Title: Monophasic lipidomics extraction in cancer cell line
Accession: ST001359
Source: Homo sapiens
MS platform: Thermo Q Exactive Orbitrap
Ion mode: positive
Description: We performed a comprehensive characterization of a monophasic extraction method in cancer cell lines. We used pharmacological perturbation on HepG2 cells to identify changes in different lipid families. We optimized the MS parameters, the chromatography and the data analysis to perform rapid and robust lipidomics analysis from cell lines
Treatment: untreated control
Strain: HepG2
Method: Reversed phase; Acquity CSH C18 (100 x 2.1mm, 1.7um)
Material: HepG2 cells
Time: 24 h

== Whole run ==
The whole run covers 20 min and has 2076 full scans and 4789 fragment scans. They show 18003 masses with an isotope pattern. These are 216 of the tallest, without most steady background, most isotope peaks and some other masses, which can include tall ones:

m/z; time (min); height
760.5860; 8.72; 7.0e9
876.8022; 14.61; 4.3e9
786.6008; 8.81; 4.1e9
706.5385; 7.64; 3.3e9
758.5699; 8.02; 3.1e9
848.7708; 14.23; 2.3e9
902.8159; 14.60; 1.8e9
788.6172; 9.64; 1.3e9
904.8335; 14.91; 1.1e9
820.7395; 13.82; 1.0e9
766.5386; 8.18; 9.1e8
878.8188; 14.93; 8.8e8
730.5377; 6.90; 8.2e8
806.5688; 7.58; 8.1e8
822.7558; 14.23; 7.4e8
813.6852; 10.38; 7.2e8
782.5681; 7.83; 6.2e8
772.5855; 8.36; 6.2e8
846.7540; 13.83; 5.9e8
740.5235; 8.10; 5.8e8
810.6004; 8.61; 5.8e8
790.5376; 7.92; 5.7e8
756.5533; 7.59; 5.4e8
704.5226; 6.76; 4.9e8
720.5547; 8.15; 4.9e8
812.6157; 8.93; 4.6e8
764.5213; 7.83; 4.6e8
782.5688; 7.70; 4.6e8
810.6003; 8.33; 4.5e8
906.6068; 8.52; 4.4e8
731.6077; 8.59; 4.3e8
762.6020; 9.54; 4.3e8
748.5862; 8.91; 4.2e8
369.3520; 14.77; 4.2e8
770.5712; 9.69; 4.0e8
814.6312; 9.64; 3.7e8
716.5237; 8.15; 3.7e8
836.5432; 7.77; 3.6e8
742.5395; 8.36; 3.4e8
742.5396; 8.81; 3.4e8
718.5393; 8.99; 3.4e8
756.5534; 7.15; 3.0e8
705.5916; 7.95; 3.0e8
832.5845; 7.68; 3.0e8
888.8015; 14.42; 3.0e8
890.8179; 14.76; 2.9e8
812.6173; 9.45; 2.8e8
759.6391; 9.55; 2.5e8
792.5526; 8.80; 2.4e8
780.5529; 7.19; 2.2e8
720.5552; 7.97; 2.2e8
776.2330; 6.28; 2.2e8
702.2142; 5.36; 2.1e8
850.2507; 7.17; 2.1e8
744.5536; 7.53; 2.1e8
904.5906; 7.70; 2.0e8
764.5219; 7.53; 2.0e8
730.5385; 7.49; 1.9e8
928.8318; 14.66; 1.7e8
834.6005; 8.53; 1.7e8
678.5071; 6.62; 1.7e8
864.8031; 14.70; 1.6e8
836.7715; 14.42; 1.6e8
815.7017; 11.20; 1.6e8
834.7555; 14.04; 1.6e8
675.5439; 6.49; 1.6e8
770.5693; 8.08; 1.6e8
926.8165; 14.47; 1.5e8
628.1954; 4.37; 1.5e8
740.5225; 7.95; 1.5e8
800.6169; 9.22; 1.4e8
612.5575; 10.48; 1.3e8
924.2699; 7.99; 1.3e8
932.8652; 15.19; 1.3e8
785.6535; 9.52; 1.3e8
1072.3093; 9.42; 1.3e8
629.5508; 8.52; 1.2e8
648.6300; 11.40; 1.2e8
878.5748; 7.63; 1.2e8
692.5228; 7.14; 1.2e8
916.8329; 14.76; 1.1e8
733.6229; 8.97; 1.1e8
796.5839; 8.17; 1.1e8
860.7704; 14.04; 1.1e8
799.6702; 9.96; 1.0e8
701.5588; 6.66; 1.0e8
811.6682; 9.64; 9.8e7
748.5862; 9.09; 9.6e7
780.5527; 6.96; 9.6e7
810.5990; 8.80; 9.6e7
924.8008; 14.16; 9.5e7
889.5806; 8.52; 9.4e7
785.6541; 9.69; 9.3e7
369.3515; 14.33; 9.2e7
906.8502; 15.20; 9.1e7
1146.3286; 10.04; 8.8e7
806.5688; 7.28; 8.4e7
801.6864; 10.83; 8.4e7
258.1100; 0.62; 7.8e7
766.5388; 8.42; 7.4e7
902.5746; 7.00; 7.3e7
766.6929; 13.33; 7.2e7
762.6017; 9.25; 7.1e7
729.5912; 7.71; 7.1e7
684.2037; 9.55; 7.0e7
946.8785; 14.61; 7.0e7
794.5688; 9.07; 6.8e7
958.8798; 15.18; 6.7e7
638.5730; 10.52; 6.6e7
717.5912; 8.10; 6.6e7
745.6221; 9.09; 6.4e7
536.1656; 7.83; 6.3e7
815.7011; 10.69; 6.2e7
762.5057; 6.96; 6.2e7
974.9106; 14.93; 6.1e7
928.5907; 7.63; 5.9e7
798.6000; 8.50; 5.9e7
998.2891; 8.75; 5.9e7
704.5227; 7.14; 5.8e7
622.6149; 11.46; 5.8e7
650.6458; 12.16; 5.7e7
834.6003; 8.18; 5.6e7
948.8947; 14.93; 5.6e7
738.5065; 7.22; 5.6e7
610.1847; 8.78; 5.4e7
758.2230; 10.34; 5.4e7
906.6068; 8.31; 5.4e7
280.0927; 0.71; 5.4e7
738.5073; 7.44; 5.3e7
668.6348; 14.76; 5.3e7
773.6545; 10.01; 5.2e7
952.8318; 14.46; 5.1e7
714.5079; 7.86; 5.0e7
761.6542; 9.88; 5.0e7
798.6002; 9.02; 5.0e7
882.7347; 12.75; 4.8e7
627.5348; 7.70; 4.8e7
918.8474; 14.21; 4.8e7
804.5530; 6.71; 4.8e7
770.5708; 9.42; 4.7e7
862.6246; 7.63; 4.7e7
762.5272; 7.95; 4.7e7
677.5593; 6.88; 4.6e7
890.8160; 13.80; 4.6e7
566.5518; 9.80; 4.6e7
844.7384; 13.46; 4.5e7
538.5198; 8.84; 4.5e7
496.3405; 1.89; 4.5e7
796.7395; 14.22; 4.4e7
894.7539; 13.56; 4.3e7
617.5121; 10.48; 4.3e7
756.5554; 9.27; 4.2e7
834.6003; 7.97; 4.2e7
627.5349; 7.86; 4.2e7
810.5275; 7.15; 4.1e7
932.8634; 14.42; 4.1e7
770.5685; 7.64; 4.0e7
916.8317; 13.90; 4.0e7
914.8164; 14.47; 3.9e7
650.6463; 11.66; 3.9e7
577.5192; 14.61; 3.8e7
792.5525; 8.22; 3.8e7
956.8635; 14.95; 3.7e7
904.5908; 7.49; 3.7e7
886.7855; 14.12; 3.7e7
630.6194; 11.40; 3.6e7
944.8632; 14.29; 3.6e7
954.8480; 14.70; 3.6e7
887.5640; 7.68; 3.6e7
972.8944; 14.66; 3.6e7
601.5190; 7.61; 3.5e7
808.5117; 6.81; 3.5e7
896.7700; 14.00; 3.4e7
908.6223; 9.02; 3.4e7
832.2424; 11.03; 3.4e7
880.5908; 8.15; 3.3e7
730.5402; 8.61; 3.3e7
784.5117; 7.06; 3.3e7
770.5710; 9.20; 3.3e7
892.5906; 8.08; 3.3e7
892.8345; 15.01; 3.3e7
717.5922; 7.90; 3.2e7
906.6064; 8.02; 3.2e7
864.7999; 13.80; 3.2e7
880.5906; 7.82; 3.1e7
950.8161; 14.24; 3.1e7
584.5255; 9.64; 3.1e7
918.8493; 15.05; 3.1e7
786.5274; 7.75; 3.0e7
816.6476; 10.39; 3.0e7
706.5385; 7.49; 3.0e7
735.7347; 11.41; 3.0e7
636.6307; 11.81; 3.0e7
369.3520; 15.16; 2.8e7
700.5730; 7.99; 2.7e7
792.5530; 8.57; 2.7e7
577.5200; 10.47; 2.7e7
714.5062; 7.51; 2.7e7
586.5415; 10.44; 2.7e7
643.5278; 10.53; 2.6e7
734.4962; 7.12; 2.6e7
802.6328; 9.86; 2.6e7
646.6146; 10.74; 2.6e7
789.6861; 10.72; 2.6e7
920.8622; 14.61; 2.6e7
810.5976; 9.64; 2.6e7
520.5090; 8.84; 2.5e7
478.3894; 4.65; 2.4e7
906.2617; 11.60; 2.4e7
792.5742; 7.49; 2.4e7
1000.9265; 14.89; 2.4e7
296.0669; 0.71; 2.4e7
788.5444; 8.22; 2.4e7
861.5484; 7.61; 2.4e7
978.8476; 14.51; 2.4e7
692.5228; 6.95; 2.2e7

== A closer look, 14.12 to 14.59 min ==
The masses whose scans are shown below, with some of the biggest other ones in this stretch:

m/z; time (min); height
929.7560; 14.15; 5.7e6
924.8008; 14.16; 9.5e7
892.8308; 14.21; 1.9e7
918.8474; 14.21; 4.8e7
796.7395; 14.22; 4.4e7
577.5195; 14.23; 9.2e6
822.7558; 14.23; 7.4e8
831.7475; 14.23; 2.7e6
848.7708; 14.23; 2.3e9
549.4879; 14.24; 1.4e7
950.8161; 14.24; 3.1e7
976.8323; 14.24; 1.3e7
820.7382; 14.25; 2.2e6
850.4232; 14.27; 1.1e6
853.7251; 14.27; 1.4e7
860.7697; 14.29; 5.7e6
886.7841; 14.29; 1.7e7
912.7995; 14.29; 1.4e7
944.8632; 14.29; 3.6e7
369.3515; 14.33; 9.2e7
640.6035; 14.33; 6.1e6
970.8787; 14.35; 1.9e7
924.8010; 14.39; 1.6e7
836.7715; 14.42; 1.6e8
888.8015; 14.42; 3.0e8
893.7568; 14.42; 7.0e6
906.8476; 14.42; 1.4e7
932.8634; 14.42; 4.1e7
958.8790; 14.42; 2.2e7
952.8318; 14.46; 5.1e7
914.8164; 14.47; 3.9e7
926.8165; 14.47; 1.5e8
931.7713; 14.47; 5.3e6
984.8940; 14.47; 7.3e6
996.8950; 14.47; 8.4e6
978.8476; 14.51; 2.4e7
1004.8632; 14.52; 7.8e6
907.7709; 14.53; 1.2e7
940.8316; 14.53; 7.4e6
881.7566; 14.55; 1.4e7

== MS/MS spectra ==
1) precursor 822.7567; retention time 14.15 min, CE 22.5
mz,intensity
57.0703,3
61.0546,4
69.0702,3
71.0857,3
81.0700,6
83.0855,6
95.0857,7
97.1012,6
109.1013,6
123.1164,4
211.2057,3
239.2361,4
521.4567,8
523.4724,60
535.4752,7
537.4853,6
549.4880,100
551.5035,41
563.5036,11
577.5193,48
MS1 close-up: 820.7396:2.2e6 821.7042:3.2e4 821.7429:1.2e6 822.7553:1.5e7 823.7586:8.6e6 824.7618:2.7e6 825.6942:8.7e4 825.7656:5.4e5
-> triacylglycerol; TG 48:1; C51H96O6; [M+NH4]+.
Fragment ions:
81.0700: C6H9+
83.0855: C6H11+
95.0857: C7H11+
97.1012: C7H13+
109.1013: C8H13+
521.4567: C33H61O4+
523.4724: C33H63O4+
535.4752: C34H63O4+
537.4853: C34H65O4+
549.4880: C35H65O4+
551.5035: C35H67O4+
563.5036: C36H67O4+
577.5193: C37H69O4+

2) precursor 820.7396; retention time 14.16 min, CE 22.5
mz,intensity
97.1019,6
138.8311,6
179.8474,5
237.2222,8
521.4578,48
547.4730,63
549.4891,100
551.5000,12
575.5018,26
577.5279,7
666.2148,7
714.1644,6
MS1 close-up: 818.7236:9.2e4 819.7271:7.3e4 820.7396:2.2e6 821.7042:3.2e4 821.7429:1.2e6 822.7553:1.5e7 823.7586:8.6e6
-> Level 3: TG 48:2 | C51H94O6 | [M+NH4]+.
Fragment ions:
97.1019: C7H13+
237.2222: C16H29O+
521.4578: C33H61O4+
547.4730: C35H63O4+
549.4891: C35H65O4+
575.5018: C37H67O4+

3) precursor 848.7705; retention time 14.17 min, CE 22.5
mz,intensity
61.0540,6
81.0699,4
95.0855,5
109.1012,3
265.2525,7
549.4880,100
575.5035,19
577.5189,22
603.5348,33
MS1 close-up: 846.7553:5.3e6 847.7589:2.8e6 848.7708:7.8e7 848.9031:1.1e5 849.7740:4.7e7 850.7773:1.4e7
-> [M+NH4]+ of TG 50:2, C53H98O6 (rule-based lipid annotation). Sum composition; the individual chains are not resolved.
Fragment ions:
95.0855: C7H11+
265.2525: C18H33O+
549.4880: C35H65O4+
575.5035: C37H67O4+
577.5189: C37H69O4+
603.5348: C39H71O4+

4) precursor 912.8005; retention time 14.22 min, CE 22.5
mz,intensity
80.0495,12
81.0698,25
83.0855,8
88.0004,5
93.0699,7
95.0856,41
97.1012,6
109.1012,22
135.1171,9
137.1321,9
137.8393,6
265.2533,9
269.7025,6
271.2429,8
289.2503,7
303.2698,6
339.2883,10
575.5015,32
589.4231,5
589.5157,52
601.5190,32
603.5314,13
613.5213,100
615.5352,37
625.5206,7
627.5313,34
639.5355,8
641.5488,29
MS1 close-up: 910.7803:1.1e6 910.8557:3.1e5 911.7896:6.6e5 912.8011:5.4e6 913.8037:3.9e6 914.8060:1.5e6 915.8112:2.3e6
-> [M+NH4]+ of TG 55:5, C58H102O6 (rule-based lipid annotation).
Fragment ions:
80.0495: C5H6N+
81.0698: C6H9+
83.0855: C6H11+
93.0699: C7H9+
95.0856: C7H11+
97.1012: C7H13+
109.1012: C8H13+
135.1171: C10H15+
137.1321: C10H17+
265.2533: C18H33O+
271.2429: C20H31+
303.2698: C21H35O+
339.2883: C21H39O3+
575.5015: C37H67O4+
589.5157: C38H69O4+
601.5190: C39H69O4+
603.5314: C39H71O4+
613.5213: C40H69O4+
615.5352: C40H71O4+
625.5206: C41H69O4+
627.5313: C41H71O4+
639.5355: C42H71O4+
641.5488: C42H73O4+

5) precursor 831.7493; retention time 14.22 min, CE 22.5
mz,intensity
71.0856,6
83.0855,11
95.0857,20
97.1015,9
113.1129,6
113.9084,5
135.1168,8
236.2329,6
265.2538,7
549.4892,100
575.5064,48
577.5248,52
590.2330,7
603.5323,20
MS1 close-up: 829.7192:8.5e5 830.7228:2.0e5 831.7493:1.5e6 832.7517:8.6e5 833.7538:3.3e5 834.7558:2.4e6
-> Comes out with scan 3, and the two masses fit one molecule, C53H98O6, as [M+NH4]+ there and [M+H]+ here. Without that clue: Small ions: 135.1168 C10H15+, 97.1015 C7H13+, 95.0857 C7H11+, 83.0855 C6H11+, 71.0856 C5H11+. Formula: undetermined. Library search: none.

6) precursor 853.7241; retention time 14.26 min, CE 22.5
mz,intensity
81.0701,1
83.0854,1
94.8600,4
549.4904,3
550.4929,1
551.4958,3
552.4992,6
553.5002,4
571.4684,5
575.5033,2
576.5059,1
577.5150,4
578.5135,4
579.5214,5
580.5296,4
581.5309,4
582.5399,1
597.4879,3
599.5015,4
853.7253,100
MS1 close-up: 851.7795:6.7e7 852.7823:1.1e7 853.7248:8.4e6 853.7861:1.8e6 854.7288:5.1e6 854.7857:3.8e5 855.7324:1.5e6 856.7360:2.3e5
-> Ion formula C53H98NaO6+; adduct and structure open. A better scan would help confirm this. Confidence 0.96.
Fragment ions:
81.0701: C6H9+
83.0854: C6H11+
549.4904: C35H65O4+
553.5002: C38H65O2+
571.4684: C35H64NaO4+
577.5150: C35H70NaO4+
581.5309: C40H69O2+
582.5399: C40H70O2+•
597.4879: C37H66NaO4+
853.7253: C53H98NaO6+ precursor

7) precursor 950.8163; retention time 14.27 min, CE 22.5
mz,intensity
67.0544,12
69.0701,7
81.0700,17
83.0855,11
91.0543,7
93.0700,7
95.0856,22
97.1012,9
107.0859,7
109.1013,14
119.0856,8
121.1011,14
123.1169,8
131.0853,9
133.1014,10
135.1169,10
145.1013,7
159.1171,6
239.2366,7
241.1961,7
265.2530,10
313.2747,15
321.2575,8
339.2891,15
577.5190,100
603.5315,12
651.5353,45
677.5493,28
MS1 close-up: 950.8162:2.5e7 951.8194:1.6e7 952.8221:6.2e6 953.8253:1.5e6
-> Lipid: TG 58:7 (C61H104O6, [M+NH4]+).
Fragment ions:
67.0544: C5H7+
69.0701: C5H9+
81.0700: C6H9+
83.0855: C6H11+
91.0543: C7H7+
93.0700: C7H9+
95.0856: C7H11+
97.1012: C7H13+
107.0859: C8H11+
109.1013: C8H13+
119.0856: C9H11+
121.1011: C9H13+
123.1169: C9H15+
131.0853: C10H11+
133.1014: C10H13+
135.1169: C10H15+
145.1013: C11H13+
159.1171: C12H15+
239.2366: C16H31O+
241.1961: C18H25+
265.2530: C18H33O+
313.2747: C19H37O3+
321.2575: C24H33+
339.2891: C21H39O3+
577.5190: C37H69O4+
603.5315: C39H71O4+
651.5353: C43H71O4+
677.5493: C45H73O4+

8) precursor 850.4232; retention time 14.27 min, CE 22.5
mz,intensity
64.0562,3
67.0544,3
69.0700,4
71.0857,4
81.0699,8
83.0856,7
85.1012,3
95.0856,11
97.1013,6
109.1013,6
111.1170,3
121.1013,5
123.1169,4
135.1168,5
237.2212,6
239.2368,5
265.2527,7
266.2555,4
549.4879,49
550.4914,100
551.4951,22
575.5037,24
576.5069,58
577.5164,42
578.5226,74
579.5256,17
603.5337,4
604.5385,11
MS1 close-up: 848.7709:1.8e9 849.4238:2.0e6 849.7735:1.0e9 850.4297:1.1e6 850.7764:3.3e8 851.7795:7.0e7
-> Small ions: 109.1013 C8H13+, 97.1013 C7H13+, 95.0856 C7H11+, 83.0856 C6H11+, 81.0699 C6H9+. Formula: undetermined. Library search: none. The spectrum may be mixed.

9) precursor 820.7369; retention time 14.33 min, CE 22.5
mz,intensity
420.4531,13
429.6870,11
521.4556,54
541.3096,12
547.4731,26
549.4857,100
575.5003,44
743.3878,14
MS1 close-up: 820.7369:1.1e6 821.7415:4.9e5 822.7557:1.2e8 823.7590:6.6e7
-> Level 3: TG 48:2 | C51H94O6 | [M+NH4]+.
Fragment ions:
521.4556: C33H61O4+
547.4731: C35H63O4+
549.4857: C35H65O4+
575.5003: C37H67O4+

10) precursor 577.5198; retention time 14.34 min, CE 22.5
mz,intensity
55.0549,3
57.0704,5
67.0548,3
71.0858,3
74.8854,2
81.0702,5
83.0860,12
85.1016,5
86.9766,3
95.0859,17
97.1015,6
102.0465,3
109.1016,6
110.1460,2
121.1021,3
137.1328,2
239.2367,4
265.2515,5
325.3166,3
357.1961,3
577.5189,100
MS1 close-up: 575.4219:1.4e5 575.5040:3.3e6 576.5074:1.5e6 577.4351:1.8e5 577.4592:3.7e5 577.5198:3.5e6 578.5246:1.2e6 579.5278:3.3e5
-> Ion formula C37H69O4+; adduct and structure open. Confidence 1.00. Class: Glycerolipids.
Fragment ions:
55.0549: C4H7+
57.0704: C4H9+
67.0548: C5H7+
71.0858: C5H11+
81.0702: C6H9+
83.0860: C6H11+
85.1016: C6H13+
95.0859: C7H11+
97.1015: C7H13+
102.0465: C8H6+•
109.1016: C8H13+
121.1021: C9H13+
137.1328: C10H17+
239.2367: C16H31O+
265.2515: C18H33O+
577.5189: C37H69O4+ precursor

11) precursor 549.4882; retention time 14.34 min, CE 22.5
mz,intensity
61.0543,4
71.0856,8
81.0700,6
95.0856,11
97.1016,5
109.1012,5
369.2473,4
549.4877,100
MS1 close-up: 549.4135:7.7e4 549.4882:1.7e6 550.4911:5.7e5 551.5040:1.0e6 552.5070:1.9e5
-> Comes out with scan 1, whose fragments include this mass, so it may be a piece formed before the scan. From this scan alone: Tentative composition C35H65O4+. Confidence 0.53.
Fragment ions:
71.0856: C5H11+
81.0700: C6H9+
95.0856: C7H11+
97.1016: C7H13+
109.1012: C8H13+
549.4877: C35H65O4+ precursor

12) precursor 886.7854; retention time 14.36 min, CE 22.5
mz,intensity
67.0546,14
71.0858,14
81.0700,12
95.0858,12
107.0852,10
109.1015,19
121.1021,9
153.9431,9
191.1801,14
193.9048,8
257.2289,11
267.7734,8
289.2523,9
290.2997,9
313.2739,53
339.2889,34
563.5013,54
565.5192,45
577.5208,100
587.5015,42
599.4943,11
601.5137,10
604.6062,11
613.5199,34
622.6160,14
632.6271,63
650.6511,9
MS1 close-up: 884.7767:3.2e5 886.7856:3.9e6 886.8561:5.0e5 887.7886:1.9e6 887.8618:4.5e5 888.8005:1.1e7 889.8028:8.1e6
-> triacylglycerol; TG 53:4; C56H100O6; [M+NH4]+.
Fragment ions:
67.0546: C5H7+
71.0858: C5H11+
81.0700: C6H9+
95.0858: C7H11+
107.0852: C8H11+
109.1015: C8H13+
121.1021: C9H13+
191.1801: C14H23+
289.2523: C20H33O+
313.2739: C19H37O3+
339.2889: C21H39O3+
563.5013: C36H67O4+
565.5192: C36H69O4+
577.5208: C37H69O4+
587.5015: C38H67O4+
599.4943: C38H65NO4+•
604.6062: C40H78NO2+
613.5199: C40H69O4+
622.6160: C40H80NO3+
632.6271: C46H80+•

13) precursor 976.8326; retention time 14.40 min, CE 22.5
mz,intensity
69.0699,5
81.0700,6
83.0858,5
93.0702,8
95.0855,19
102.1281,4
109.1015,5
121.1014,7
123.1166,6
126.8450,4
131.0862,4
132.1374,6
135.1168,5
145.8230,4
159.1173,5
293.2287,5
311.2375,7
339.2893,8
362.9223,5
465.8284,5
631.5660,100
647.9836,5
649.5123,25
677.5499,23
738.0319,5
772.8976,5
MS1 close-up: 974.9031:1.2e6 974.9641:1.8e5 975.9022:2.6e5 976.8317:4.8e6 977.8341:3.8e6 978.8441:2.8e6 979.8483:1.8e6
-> Likely formula C63H106O6 ([M+NH4]+, ion C63H110NO6+). Confidence 0.97. Class: Glycerolipids.
Fragment ions:
69.0699: C5H9+
81.0700: C6H9+
83.0858: C6H11+
93.0702: C7H9+
95.0855: C7H11+
109.1015: C8H13+
121.1014: C9H13+
123.1166: C9H15+
131.0862: C10H11+
135.1168: C10H15+
159.1173: C12H15+
311.2375: C22H31O+
339.2893: C21H39O3+
631.5660: C41H75O4+
677.5499: C45H73O4+

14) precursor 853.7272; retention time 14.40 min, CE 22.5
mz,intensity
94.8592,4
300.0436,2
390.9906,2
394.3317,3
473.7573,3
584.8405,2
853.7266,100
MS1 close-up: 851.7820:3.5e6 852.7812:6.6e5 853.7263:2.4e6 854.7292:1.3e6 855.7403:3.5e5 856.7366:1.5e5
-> Ion formula C53H98NaO6+; adduct and structure open. A better scan would help confirm this.

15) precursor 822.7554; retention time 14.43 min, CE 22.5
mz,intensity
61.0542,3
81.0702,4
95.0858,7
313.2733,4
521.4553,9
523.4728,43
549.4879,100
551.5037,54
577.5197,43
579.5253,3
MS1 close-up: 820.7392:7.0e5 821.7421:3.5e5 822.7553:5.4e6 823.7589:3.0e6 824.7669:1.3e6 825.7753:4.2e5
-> Lipid: TG 48:1 (C51H96O6, [M+NH4]+).
Fragment ions:
95.0858: C7H11+
521.4553: C33H61O4+
523.4728: C33H63O4+
549.4879: C35H65O4+
551.5037: C35H67O4+
577.5197: C37H69O4+

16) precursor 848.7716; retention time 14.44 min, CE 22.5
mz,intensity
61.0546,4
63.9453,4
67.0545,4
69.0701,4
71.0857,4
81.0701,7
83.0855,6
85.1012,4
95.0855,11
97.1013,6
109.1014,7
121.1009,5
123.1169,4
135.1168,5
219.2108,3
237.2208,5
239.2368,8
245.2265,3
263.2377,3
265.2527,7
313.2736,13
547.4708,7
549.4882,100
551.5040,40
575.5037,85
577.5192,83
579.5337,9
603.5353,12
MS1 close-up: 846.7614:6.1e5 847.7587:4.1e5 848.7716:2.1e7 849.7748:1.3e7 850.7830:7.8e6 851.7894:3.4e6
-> triacylglycerol; TG 50:2; C53H98O6; [M+NH4]+. Only the total of carbons and double bonds is known.
Fragment ions:
81.0701: C6H9+
83.0855: C6H11+
95.0855: C7H11+
97.1013: C7H13+
109.1014: C8H13+
121.1009: C9H13+
123.1169: C9H15+
135.1168: C10H15+
237.2208: C16H29O+
239.2368: C16H31O+
265.2527: C18H33O+
313.2736: C19H37O3+
547.4708: C35H63O4+
549.4882: C35H65O4+
551.5040: C35H67O4+
575.5037: C37H67O4+
577.5192: C37H69O4+
579.5337: C37H71O4+
603.5353: C39H71O4+

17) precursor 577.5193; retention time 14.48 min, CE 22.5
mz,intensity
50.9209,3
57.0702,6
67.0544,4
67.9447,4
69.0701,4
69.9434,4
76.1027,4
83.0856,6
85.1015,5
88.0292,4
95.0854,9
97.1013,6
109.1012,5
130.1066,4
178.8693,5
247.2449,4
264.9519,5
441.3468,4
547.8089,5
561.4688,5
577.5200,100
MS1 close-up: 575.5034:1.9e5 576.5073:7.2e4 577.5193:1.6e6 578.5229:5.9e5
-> Tentative composition C37H69O4+.

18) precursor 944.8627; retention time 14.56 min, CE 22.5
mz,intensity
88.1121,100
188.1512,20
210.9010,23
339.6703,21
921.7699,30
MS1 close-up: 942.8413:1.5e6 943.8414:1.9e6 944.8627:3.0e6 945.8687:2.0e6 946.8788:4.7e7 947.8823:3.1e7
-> Tentative composition C60H114NO6+. Confidence 0.69.

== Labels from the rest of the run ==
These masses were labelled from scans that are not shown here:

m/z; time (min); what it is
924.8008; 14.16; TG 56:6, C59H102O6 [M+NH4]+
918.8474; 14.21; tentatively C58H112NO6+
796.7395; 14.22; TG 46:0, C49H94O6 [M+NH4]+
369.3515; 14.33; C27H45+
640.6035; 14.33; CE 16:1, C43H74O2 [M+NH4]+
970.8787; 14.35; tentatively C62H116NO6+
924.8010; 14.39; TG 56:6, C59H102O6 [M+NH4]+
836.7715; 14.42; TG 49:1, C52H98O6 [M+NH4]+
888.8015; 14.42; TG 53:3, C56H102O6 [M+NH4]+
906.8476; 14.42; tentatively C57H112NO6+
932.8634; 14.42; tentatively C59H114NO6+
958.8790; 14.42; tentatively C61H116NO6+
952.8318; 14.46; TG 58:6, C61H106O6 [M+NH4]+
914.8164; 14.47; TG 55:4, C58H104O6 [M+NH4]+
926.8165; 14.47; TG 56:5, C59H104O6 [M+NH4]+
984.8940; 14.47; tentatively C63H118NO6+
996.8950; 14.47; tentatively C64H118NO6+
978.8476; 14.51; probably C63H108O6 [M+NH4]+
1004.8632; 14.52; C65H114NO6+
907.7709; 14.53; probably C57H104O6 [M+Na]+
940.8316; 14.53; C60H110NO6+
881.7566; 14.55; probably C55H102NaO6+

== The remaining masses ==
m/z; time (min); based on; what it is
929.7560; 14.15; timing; probably [M+Na]+ of the molecule that gives 924.8008 (TG 56:6)
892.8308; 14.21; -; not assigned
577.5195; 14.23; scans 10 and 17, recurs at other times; C37H69O4+ (perhaps background, or a peak's tail)
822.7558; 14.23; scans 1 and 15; TG 48:1, C51H96O6 [M+NH4]+
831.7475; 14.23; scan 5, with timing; probably [M+H]+ of the molecule that gives 848.7708 (TG 50:2)
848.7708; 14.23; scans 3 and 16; TG 50:2, C53H98O6 [M+NH4]+
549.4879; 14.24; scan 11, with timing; C35H65O4+, probably an in-source fragment of the molecule that gives 848.7708 (TG 50:2)
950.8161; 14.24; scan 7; TG 58:7, C61H104O6 [M+NH4]+
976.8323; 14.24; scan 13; probably C63H106O6 [M+NH4]+
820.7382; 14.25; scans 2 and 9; TG 48:2, C51H94O6 [M+NH4]+
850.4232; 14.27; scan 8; not assigned
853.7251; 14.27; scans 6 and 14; probably C53H98NaO6+
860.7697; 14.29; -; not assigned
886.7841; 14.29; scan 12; TG 53:4, C56H100O6 [M+NH4]+
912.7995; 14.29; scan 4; TG 55:5, C58H102O6 [M+NH4]+
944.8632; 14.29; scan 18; tentatively C60H114NO6+
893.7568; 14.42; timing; probably [M+Na]+ of the molecule that gives 888.8015 (TG 53:3)
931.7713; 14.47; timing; probably [M+Na]+ of the molecule that gives 926.8165 (TG 56:5)

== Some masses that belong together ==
- At 14.16 min, 2 masses probably come from one molecule, TG 56:6 (C59H102O6): 924.8008 [M+NH4]+ and 929.7560 [M+Na]+.
- At 14.23 min, 3 masses probably come from one molecule, TG 50:2 (C53H98O6): 848.7708 [M+NH4]+, 831.7475 [M+H]+ and 549.4879 fragment.
- At 14.42 min, 2 masses probably come from one molecule, TG 53:3 (C56H102O6): 888.8015 [M+NH4]+ and 893.7568 [M+Na]+.
- At 14.47 min, 2 masses probably come from one molecule, TG 56:5 (C59H104O6): 926.8165 [M+NH4]+ and 931.7713 [M+Na]+.